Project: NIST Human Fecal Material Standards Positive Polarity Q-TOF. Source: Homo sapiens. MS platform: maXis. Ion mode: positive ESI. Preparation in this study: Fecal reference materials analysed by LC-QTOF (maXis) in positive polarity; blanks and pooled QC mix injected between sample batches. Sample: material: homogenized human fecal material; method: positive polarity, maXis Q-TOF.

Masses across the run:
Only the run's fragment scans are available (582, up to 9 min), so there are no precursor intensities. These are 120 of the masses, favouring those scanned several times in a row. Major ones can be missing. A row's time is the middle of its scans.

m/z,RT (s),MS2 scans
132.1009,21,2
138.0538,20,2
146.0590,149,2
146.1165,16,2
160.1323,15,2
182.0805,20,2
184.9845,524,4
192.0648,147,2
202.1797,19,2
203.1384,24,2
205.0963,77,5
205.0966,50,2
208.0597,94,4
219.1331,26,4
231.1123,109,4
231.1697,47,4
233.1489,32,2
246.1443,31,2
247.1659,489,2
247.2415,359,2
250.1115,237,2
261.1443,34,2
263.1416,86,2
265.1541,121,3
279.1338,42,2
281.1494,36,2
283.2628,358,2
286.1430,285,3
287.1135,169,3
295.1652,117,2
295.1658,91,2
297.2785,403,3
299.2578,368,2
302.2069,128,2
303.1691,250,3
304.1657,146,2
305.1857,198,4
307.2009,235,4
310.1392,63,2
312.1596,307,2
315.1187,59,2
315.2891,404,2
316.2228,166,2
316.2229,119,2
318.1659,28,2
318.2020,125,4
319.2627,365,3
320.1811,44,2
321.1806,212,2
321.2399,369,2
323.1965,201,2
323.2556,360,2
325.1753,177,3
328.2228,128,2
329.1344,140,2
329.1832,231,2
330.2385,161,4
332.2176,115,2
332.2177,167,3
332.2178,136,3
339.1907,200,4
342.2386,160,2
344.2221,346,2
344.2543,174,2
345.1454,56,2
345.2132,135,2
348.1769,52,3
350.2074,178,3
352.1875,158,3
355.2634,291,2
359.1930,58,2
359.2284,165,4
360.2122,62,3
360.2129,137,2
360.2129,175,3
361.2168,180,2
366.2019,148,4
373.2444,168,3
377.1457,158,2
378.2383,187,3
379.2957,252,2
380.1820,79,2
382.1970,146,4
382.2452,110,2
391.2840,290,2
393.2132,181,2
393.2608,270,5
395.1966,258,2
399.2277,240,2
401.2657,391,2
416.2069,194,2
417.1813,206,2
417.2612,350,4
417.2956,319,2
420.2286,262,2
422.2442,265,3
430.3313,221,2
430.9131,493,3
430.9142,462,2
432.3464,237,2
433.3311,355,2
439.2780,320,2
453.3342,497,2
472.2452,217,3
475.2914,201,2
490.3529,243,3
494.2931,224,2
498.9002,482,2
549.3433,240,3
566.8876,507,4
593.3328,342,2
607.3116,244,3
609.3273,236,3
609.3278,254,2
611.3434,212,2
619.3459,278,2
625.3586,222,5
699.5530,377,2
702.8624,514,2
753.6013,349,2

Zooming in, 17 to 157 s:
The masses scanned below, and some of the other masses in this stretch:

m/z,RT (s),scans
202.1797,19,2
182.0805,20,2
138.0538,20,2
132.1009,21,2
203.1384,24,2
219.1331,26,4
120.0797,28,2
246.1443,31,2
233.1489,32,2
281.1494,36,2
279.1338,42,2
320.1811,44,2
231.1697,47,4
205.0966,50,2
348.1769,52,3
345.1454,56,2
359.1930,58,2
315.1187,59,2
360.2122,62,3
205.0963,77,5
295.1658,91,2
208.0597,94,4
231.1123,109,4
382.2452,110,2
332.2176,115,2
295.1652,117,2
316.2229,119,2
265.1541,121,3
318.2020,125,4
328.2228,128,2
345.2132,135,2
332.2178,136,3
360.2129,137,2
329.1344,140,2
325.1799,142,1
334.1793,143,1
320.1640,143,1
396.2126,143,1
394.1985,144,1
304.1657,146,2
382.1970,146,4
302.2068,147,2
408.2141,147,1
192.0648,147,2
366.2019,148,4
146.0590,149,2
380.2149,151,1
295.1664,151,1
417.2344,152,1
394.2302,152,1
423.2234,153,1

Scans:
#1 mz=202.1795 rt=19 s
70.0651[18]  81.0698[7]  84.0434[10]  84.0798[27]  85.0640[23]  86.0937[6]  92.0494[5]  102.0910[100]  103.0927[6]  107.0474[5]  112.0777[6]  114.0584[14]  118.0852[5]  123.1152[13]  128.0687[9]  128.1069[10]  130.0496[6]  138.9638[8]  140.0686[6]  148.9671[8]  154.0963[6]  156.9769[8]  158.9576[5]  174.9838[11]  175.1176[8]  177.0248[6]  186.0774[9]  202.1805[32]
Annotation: Ion formula C11H24NO2+; adduct and structure open.
Fragment ions: m/z 202.1805 C11H24NO2+ precursor; m/z 128.1069 C7H14NO+ (loss of C4H10O); m/z 123.1152 C9H15+; m/z 118.0852 C5H12NO2+ (loss of C6H12); m/z 102.0910 C5H12NO+; m/z 85.0640 C5H9O+; m/z 84.0798 C5H10N+; m/z 84.0434 C4H6NO+; m/z 81.0698 C6H9+; m/z 70.0651 C4H8N+
Candidates for C11H23NO2 [M+H]+, with the chance of each: 15% 4-Hydroxy-1-(2-hydroxyethyl)-2,2,6,6-tetramethylpiperidine, CC1(C)CC(O)CC(C)(C)N1CCO; 85% something else

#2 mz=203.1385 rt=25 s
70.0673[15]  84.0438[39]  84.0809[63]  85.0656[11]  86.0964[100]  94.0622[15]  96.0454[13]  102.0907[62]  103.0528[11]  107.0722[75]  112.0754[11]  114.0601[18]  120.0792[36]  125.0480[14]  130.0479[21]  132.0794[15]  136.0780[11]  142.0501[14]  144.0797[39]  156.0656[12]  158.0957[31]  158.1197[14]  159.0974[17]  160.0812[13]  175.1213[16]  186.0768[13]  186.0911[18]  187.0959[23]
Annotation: Ion formula C9H19N2O3+; adduct and structure open.
Fragment ions: m/z 132.0794 C9H10N+; m/z 130.0479 C5H8NO3+ (loss of C4H11N); m/z 112.0754 C6H10NO+ (loss of C3H9NO2); m/z 107.0722 C7H9N+•; m/z 103.0528 C8H7+; m/z 102.0907 C5H12NO+; m/z 86.0964 C5H12N+; m/z 84.0809 C5H10N+; m/z 84.0438 C4H6NO+

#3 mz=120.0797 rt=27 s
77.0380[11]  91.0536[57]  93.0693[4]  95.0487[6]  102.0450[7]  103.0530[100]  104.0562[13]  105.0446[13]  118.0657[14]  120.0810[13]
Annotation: Ion formula C8H10N+; adduct and structure open.
Fragment ions: m/z 103.0530 C8H7+ (loss of NH3); m/z 91.0536 C7H7+ (loss of CH3N); m/z 77.0380 C6H5+ (loss of C2H5N)

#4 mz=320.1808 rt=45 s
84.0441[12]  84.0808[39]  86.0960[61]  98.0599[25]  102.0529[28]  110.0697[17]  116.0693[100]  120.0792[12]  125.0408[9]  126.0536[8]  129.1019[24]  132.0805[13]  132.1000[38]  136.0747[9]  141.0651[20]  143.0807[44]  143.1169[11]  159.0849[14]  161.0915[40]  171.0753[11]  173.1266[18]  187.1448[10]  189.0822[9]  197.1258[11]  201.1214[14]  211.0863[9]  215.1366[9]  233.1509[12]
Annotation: Likely formula C13H25N3O6 ([M+H]+, ion C13H26N3O6+).
Fragment ions: m/z 215.1366 C10H19N2O3+; m/z 201.1214 C9H17N2O3+; m/z 173.1266 C8H17N2O2+; m/z 171.0753 C7H11N2O3+; m/z 161.0915 C6H13N2O3+; m/z 143.1169 C7H15N2O+; m/z 143.0807 C6H11N2O2+; m/z 141.0651 C6H9N2O2+; m/z 136.0747 C8H10NO+; m/z 132.1000 C6H14NO2+; m/z 132.0805 C9H10N+; m/z 129.1019 C6H13N2O+; m/z 126.0536 C6H8NO2+; m/z 116.0693 C5H10NO2+; m/z 110.0697 C5H8N3+; m/z 98.0599 C5H8NO+; m/z 86.0960 C5H12N+; m/z 84.0808 C5H10N+; m/z 84.0441 C4H6NO+
Candidates for C13H25N3O6 [M+H]+, with the chance of each: 14% Ser-Thr-Ile, CCC(C)C(NC(=O)C(NC(=O)C(N)CO)C(C)O)C(=O)O; 10% Ser-Thr-Leu, CC(C)CC(NC(=O)C(NC(=O)C(N)CO)C(C)O)C(=O)O; 76% something else

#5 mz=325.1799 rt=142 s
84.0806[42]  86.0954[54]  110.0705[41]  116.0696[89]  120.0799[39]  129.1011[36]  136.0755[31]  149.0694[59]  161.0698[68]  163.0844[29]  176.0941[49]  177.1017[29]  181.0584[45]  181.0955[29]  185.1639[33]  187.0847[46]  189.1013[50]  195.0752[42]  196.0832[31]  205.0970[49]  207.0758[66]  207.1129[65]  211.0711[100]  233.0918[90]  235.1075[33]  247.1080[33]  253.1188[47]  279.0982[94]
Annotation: Likely calcium adduct ion: CaC15H29N2O3+.

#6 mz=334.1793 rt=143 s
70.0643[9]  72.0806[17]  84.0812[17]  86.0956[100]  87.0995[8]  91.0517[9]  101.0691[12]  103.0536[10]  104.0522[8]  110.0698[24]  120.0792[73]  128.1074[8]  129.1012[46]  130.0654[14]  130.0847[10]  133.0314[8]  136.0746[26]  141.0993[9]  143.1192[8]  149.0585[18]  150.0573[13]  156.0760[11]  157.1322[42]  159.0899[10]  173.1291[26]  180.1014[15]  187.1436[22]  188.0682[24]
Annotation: Likely formula C14H27N3O4S ([M+H]+, ion C14H28N3O4S+). This scan alone may not settle the call.
Fragment ions: m/z 187.1436 C9H19N2O2+; m/z 180.1014 C10H14NO2+; m/z 159.0899 C10H11N2+; m/z 157.1322 C8H17N2O+; m/z 156.0760 C6H10N3O2+; m/z 150.0573 C5H12NO2S+; m/z 149.0585 C9H9O2+; m/z 136.0746 C8H10NO+; m/z 133.0314 C5H9O2S+; m/z 130.0847 C6H12NO2+; m/z 129.1012 C6H13N2O+; m/z 110.0698 C5H8N3+; m/z 104.0522 C4H10NS+; m/z 103.0536 C8H7+; m/z 86.0956 C5H12N+; m/z 72.0806 C4H10N+; m/z 70.0643 C4H8N+

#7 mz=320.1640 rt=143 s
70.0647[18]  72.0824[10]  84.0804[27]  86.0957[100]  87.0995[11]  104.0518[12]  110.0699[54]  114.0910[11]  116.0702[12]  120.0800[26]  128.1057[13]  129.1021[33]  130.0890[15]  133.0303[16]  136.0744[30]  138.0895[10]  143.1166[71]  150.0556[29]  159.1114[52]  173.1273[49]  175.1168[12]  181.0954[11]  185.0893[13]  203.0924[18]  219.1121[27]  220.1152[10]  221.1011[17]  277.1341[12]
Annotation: Likely formula C13H25N3O4S ([M+H]+, ion C13H26N3O4S+).
Fragment ions: m/z 219.1121 C12H15N2O2+; m/z 181.0954 C9H13N2O2+; m/z 173.1273 C8H17N2O2+; m/z 159.1114 C7H15N2O2+; m/z 143.1166 C7H15N2O+; m/z 138.0895 C8H12NO+; m/z 136.0744 C8H10NO+; m/z 133.0303 C5H9O2S+; m/z 129.1021 C6H13N2O+; m/z 128.1057 C7H14NO+; m/z 116.0702 C5H10NO2+; m/z 114.0910 C6H12NO+; m/z 110.0699 C5H8N3+; m/z 104.0518 C4H10NS+; m/z 86.0957 C5H12N+; m/z 84.0804 C5H10N+; m/z 70.0647 C4H8N+

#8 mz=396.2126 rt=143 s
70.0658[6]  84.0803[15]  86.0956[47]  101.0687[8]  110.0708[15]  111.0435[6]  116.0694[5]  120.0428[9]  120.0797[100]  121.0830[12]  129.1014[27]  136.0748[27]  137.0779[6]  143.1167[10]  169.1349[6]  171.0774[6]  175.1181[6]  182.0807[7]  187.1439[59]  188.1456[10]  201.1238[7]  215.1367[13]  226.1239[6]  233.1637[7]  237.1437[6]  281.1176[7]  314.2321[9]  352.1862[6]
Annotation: [M+H]+ of C19H29N3O6; a weak lead is Leu-Tyr-Thr, CC(C)CC(N)C(=O)NC(Cc1ccc(O)cc1)C(=O)NC(C(=O)O)C(C)O or something close to it.
Fragment ions: m/z 237.1437 C9H21N2O5+; m/z 233.1637 C14H21N2O+; m/z 215.1367 C10H19N2O3+; m/z 182.0807 C9H12NO3+; m/z 143.1167 C7H15N2O+; m/z 136.0748 C8H10NO+; m/z 129.1014 C6H13N2O+; m/z 120.0428 C7H6NO+; m/z 116.0694 C5H10NO2+; m/z 111.0435 C6H7O2+; m/z 110.0708 C5H8N3+; m/z 86.0956 C5H12N+; m/z 84.0803 C5H10N+

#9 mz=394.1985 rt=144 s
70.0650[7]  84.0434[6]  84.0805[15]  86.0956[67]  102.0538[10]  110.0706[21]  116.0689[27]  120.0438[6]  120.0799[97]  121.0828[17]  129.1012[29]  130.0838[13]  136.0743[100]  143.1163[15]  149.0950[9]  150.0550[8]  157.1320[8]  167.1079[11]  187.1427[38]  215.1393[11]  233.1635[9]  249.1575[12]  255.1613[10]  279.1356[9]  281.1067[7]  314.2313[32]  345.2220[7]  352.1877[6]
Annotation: Neutral losses: HPO3 to 314.2313. Low-mass fragments fit 149.0950 C10H13O+, 129.1012 C6H13N2O+, 116.0689 C5H10NO2+, 102.0538 C4H8NO2+, 86.0956 C5H12N+, 84.0805 C5H10N+, 84.0434 C4H6NO+, 70.0650 C4H8N+.

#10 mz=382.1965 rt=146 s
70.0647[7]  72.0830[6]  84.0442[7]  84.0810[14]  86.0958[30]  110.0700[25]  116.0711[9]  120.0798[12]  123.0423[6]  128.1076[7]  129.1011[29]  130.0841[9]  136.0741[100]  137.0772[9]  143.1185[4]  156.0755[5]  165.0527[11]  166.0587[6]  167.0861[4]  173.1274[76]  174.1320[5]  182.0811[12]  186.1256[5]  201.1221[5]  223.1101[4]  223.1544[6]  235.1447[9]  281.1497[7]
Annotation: [M+H]+ of C18H27N3O6; a weak lead is Leu-Tyr-Ser, CC(C)CC(N)C(=O)NC(Cc1ccc(O)cc1)C(=O)NC(CO)C(=O)O or something close to it.
Fragment ions: m/z 223.1101 C16H15O+; m/z 201.1221 C9H17N2O3+; m/z 186.1256 C13H16N+; m/z 173.1274 C8H17N2O2+; m/z 165.0527 C9H9O3+; m/z 156.0755 C6H10N3O2+; m/z 136.0741 C8H10NO+; m/z 129.1011 C6H13N2O+; m/z 123.0423 C7H7O2+; m/z 110.0700 C5H8N3+; m/z 86.0958 C5H12N+; m/z 84.0810 C5H10N+; m/z 84.0442 C4H6NO+; m/z 70.0647 C4H8N+

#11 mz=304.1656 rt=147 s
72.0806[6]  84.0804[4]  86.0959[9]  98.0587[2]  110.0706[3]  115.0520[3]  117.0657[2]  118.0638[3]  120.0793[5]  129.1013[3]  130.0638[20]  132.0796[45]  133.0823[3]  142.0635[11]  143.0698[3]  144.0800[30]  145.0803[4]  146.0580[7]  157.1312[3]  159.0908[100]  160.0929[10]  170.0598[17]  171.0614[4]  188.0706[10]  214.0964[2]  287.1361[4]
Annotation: Likely tryptophylvaline, CC(C)C(NC(=O)C(N)Cc1c[nH]c2ccccc12)C(=O)O or a close isomer (C16H21N3O3, [M+H]+). Class: Carboxylic acids and derivatives.
Fragment ions: m/z 159.0908 C10H11N2+; m/z 146.0580 C9H8NO+; m/z 144.0800 C10H10N+; m/z 142.0635 C10H8N+; m/z 132.0796 C9H10N+; m/z 130.0638 C9H8N+; m/z 86.0959 C5H12N+; m/z 72.0806 C4H10N+

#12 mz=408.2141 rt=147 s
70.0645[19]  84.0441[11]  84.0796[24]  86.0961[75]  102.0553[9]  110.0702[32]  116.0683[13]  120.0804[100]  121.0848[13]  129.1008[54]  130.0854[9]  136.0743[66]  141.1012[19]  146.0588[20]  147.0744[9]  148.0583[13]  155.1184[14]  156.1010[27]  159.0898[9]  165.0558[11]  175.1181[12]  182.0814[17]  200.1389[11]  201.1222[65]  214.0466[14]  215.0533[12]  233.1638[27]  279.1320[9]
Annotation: Likely formula C20H29N3O6 ([M+H]+, ion C20H30N3O6+). Class: Polypeptides.
Fragment ions: m/z 279.1320 C14H19N2O4+; m/z 233.1638 C14H21N2O+; m/z 215.0533 C9H11O6+; m/z 214.0466 C9H10O6+•; m/z 201.1222 C9H17N2O3+; m/z 182.0814 C12H10N2+•; m/z 165.0558 C12H7N+•; m/z 159.0898 C10H11N2+; m/z 156.1010 C8H14NO2+; m/z 148.0583 C5H10NO4+; m/z 147.0744 C5H11N2O3+; m/z 146.0588 C9H8NO+; m/z 141.1012 C7H13N2O+; m/z 136.0743 C8H10NO+; m/z 130.0854 C6H12NO2+; m/z 129.1008 C6H13N2O+; m/z 110.0702 C5H8N3+; m/z 86.0961 C5H12N+; m/z 84.0796 C5H10N+; m/z 84.0441 C4H6NO+; m/z 70.0645 C4H8N+
Candidates for C20H29N3O6 [M+H]+, with the chance of each: 18% Leu-Phe-Glu, CC(C)CC(N)C(=O)NC(Cc1ccccc1)C(=O)NC(CCC(=O)O)C(=O)O; 5% Ile-Phe-Glu, CCC(C)C(N)C(=O)NC(Cc1ccccc1)C(=O)NC(CCC(=O)O)C(=O)O; 4% Phe-Leu-Glu, CC(C)CC(NC(=O)C(N)Cc1ccccc1)C(=O)NC(CCC(=O)O)C(=O)O; 73% something else

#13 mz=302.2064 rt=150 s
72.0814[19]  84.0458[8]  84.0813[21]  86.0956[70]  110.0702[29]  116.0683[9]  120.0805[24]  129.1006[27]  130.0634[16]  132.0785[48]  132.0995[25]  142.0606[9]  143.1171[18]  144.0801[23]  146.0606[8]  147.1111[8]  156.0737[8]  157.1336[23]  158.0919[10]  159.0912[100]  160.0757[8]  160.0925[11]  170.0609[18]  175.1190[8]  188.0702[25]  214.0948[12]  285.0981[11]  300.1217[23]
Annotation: Likely formula C14H27N3O4 ([M+H]+, ion C14H28N3O4+).
Fragment ions: m/z 159.0912 C10H11N2+; m/z 158.0919 C6H12N3O2+; m/z 147.1111 C6H15N2O2+; m/z 144.0801 C10H10N+; m/z 143.1171 C7H15N2O+; m/z 142.0606 C5H8N3O2+; m/z 130.0634 C9H8N+; m/z 129.1006 C6H13N2O+; m/z 110.0702 C5H8N3+; m/z 86.0956 C5H12N+

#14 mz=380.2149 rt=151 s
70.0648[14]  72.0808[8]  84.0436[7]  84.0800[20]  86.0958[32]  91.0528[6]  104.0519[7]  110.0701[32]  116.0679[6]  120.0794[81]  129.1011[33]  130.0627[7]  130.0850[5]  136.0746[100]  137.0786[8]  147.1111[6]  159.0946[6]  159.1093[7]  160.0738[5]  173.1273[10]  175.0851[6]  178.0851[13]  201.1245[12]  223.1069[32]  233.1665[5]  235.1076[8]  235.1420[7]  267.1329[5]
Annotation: [M+H]+ of C19H29N3O5; a weak lead is Leu-Thr-Phe, CC(C)CC(N)C(=O)NC(C(=O)NC(Cc1ccccc1)C(=O)O)C(C)O or something close to it.
Fragment ions: m/z 267.1329 C13H19N2O4+; m/z 235.1420 C13H19N2O2+; m/z 223.1069 C11H15N2O3+; m/z 201.1245 C12H15N3+•; m/z 178.0851 C10H12NO2+; m/z 175.0851 C10H11N2O+; m/z 173.1273 C8H17N2O2+; m/z 160.0738 C10H10NO+; m/z 147.1111 C6H15N2O2+; m/z 136.0746 C8H10NO+; m/z 130.0850 C6H12NO2+; m/z 129.1011 C6H13N2O+; m/z 110.0701 C5H8N3+; m/z 91.0528 C7H7+; m/z 86.0958 C5H12N+; m/z 84.0800 C5H10N+; m/z 84.0436 C4H6NO+; m/z 72.0808 C4H10N+; m/z 70.0648 C4H8N+

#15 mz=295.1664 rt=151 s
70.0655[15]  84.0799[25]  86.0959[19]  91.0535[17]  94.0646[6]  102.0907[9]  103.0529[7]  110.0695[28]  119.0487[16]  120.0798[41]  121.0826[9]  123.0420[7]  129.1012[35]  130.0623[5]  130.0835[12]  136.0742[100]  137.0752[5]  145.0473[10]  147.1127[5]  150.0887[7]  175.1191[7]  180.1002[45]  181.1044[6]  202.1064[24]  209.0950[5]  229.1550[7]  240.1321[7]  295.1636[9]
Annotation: [M+H]+ of C15H22N2O4; a weak lead is H-Tyr-Leu-OH, CC(C)CC(NC(=O)C(N)Cc1ccc(O)cc1)C(=O)O or something close to it. Class: Carboxylic acids and derivatives.
Fragment ions: m/z 295.1636 C15H23N2O4+ precursor; m/z 202.1064 C9H16NO4+ (loss of C6H7N); m/z 180.1002 C10H14NO2+; m/z 136.0742 C8H10NO+; m/z 129.1012 C6H13N2O+; m/z 119.0487 C8H7O+; m/z 103.0529 C8H7+; m/z 102.0907 C5H12NO+; m/z 94.0646 C6H8N+; m/z 91.0535 C7H7+; m/z 86.0959 C5H12N+; m/z 84.0799 C5H10N+; m/z 70.0655 C4H8N+

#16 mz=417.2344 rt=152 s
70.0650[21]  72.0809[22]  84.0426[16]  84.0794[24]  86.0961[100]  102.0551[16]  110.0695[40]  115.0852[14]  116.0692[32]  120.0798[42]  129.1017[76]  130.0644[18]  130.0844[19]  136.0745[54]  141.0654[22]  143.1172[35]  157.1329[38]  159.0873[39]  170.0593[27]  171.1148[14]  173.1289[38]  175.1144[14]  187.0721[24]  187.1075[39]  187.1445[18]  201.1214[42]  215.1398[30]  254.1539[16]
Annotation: Likely formula C18H32N4O7 ([M+H]+, ion C18H33N4O7+). This scan alone may not settle the call.
Fragment ions: m/z 215.1398 C13H17N3+•; m/z 201.1214 C9H17N2O3+; m/z 187.0721 C10H9N3O+•; m/z 171.1148 C13H15+; m/z 170.0593 C11H8NO+; m/z 159.0873 C5H11N4O2+; m/z 157.1329 C8H17N2O+; m/z 143.1172 C7H15N2O+; m/z 141.0654 C6H9N2O2+; m/z 136.0745 C8H10NO+; m/z 130.0844 C6H12NO2+; m/z 130.0644 C9H8N+; m/z 129.1017 C6H13N2O+; m/z 116.0692 C5H10NO2+; m/z 115.0852 C5H11N2O+; m/z 110.0695 C5H8N3+; m/z 102.0551 C4H8NO2+; m/z 86.0961 C5H12N+; m/z 84.0794 C5H10N+; m/z 72.0809 C4H10N+; m/z 70.0650 C4H8N+

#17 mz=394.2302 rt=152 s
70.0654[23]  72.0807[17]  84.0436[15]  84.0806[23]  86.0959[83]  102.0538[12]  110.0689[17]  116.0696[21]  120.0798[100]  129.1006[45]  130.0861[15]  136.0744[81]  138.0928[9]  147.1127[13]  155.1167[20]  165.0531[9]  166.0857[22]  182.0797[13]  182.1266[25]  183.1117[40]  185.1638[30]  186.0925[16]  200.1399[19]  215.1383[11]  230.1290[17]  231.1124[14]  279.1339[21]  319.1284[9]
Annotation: Low-mass fragments fit 166.0857 C9H12NO2+, 155.1167 C8H15N2O+, 116.0696 C5H10NO2+, 102.0538 C4H8NO2+, 86.0959 C5H12N+, 84.0806 C5H10N+, 84.0436 C4H6NO+, 72.0807 C4H10N+.

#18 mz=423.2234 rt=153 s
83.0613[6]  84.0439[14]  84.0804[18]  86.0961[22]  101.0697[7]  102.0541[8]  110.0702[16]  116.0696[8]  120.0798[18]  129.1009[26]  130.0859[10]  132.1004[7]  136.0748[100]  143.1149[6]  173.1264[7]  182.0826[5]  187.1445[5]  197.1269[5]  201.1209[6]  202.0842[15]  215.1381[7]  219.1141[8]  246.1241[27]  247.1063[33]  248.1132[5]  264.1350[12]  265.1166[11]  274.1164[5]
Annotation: [M+H]+ of C20H30N4O6; a weak lead is Gln-Tyr-Leu, CC(C)CC(NC(=O)C(Cc1ccc(O)cc1)NC(=O)C(N)CCC(N)=O)C(=O)O or something close to it. Class: Polypeptides.
Fragment ions: m/z 274.1164 C14H16N3O3+; m/z 265.1166 C13H17N2O4+; m/z 264.1350 C18H18NO+; m/z 247.1063 C13H15N2O3+; m/z 246.1241 C15H18O3+•; m/z 219.1141 C17H15+; m/z 215.1381 C10H19N2O3+; m/z 202.0842 C12H12NO2+; m/z 201.1209 C9H17N2O3+; m/z 197.1269 C10H17N2O2+; m/z 173.1264 C8H17N2O2+; m/z 136.0748 C8H10NO+; m/z 132.1004 C6H14NO2+; m/z 130.0859 C6H12NO2+; m/z 129.1009 C6H13N2O+; m/z 116.0696 C5H10NO2+; m/z 110.0702 C5H8N3+; m/z 102.0541 C4H8NO2+; m/z 101.0697 C4H9N2O+; m/z 86.0961 C5H12N+; m/z 84.0804 C5H10N+; m/z 84.0439 C4H6NO+

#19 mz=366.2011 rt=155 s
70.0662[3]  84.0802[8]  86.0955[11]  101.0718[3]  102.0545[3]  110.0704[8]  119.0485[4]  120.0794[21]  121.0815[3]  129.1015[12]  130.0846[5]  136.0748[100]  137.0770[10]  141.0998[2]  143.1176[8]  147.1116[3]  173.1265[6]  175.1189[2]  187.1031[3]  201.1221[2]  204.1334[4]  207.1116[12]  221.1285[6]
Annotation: Likely formula C18H27N3O5 ([M+H]+, ion C18H28N3O5+).
Fragment ions: m/z 207.1116 C11H15N2O2+; m/z 173.1265 C8H17N2O2+; m/z 143.1176 C7H15N2O+; m/z 136.0748 C8H10NO+; m/z 130.0846 C6H12NO2+; m/z 129.1015 C6H13N2O+; m/z 119.0485 C8H7O+; m/z 110.0704 C5H8N3+; m/z 86.0955 C5H12N+; m/z 84.0802 C5H10N+
Candidates for C18H27N3O5 [M+H]+, with the chance of each: 5% Ala-Tyr-Leu, CC(C)CC(NC(=O)C(Cc1ccc(O)cc1)NC(=O)C(C)N)C(=O)O; 4% Ala-Tyr-Ile, CCC(C)C(NC(=O)C(Cc1ccc(O)cc1)NC(=O)C(C)N)C(=O)O; 4% Tyr-Ala-Leu, CC(C)CC(NC(=O)C(C)NC(=O)C(N)Cc1ccc(O)cc1)C(=O)O; 87% something else

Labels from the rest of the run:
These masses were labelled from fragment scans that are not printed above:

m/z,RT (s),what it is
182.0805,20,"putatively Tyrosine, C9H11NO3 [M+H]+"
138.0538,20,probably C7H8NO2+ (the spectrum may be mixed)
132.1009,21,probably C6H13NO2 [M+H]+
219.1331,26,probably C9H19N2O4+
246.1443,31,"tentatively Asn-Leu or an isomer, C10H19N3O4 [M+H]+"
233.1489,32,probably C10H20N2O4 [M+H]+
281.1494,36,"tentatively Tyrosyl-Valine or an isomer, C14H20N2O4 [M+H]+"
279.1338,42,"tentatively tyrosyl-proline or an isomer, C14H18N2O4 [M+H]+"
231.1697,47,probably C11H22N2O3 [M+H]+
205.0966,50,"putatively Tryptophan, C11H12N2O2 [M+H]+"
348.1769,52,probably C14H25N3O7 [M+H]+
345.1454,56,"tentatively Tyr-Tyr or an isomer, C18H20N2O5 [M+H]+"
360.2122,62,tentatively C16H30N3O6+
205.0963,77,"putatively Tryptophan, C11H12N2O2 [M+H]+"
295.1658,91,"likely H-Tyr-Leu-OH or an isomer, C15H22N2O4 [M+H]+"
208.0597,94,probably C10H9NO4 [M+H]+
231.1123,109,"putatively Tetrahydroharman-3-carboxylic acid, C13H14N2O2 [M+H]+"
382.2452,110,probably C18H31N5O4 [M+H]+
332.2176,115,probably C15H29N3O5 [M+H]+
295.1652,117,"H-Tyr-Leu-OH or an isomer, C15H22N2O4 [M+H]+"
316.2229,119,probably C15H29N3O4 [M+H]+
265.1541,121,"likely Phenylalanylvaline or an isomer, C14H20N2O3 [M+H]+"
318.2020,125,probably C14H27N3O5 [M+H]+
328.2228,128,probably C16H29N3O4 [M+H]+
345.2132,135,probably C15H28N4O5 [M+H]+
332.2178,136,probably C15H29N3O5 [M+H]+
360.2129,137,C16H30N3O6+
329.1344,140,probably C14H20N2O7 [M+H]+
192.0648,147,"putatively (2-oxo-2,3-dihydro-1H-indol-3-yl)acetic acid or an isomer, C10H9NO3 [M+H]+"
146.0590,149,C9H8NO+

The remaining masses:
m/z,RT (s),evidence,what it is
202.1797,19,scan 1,C11H24NO2+
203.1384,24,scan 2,C9H19N2O3+
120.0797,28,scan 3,C8H10N+
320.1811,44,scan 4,probably C13H25N3O6 [M+H]+
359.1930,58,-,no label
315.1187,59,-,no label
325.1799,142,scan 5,probably a calcium adduct ion
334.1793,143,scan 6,probably C14H27N3O4S [M+H]+
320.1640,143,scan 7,probably C13H25N3O4S [M+H]+
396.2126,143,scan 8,"tentatively Leu-Tyr-Thr or an isomer, C19H29N3O6 [M+H]+"
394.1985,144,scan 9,no label
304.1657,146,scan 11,"likely tryptophylvaline or an isomer, C16H21N3O3 [M+H]+"
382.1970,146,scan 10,"tentatively Leu-Tyr-Ser or an isomer, C18H27N3O6 [M+H]+"
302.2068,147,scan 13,probably C14H27N3O4 [M+H]+
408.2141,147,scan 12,probably C20H29N3O6 [M+H]+
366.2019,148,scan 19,probably C18H27N3O5 [M+H]+
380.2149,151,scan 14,"tentatively Leu-Thr-Phe or an isomer, C19H29N3O5 [M+H]+"
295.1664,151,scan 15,"tentatively H-Tyr-Leu-OH or an isomer, C15H22N2O4 [M+H]+"
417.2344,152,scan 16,probably C18H32N4O7 [M+H]+
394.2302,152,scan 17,no label
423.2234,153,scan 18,"tentatively Gln-Tyr-Leu or an isomer, C20H30N4O6 [M+H]+"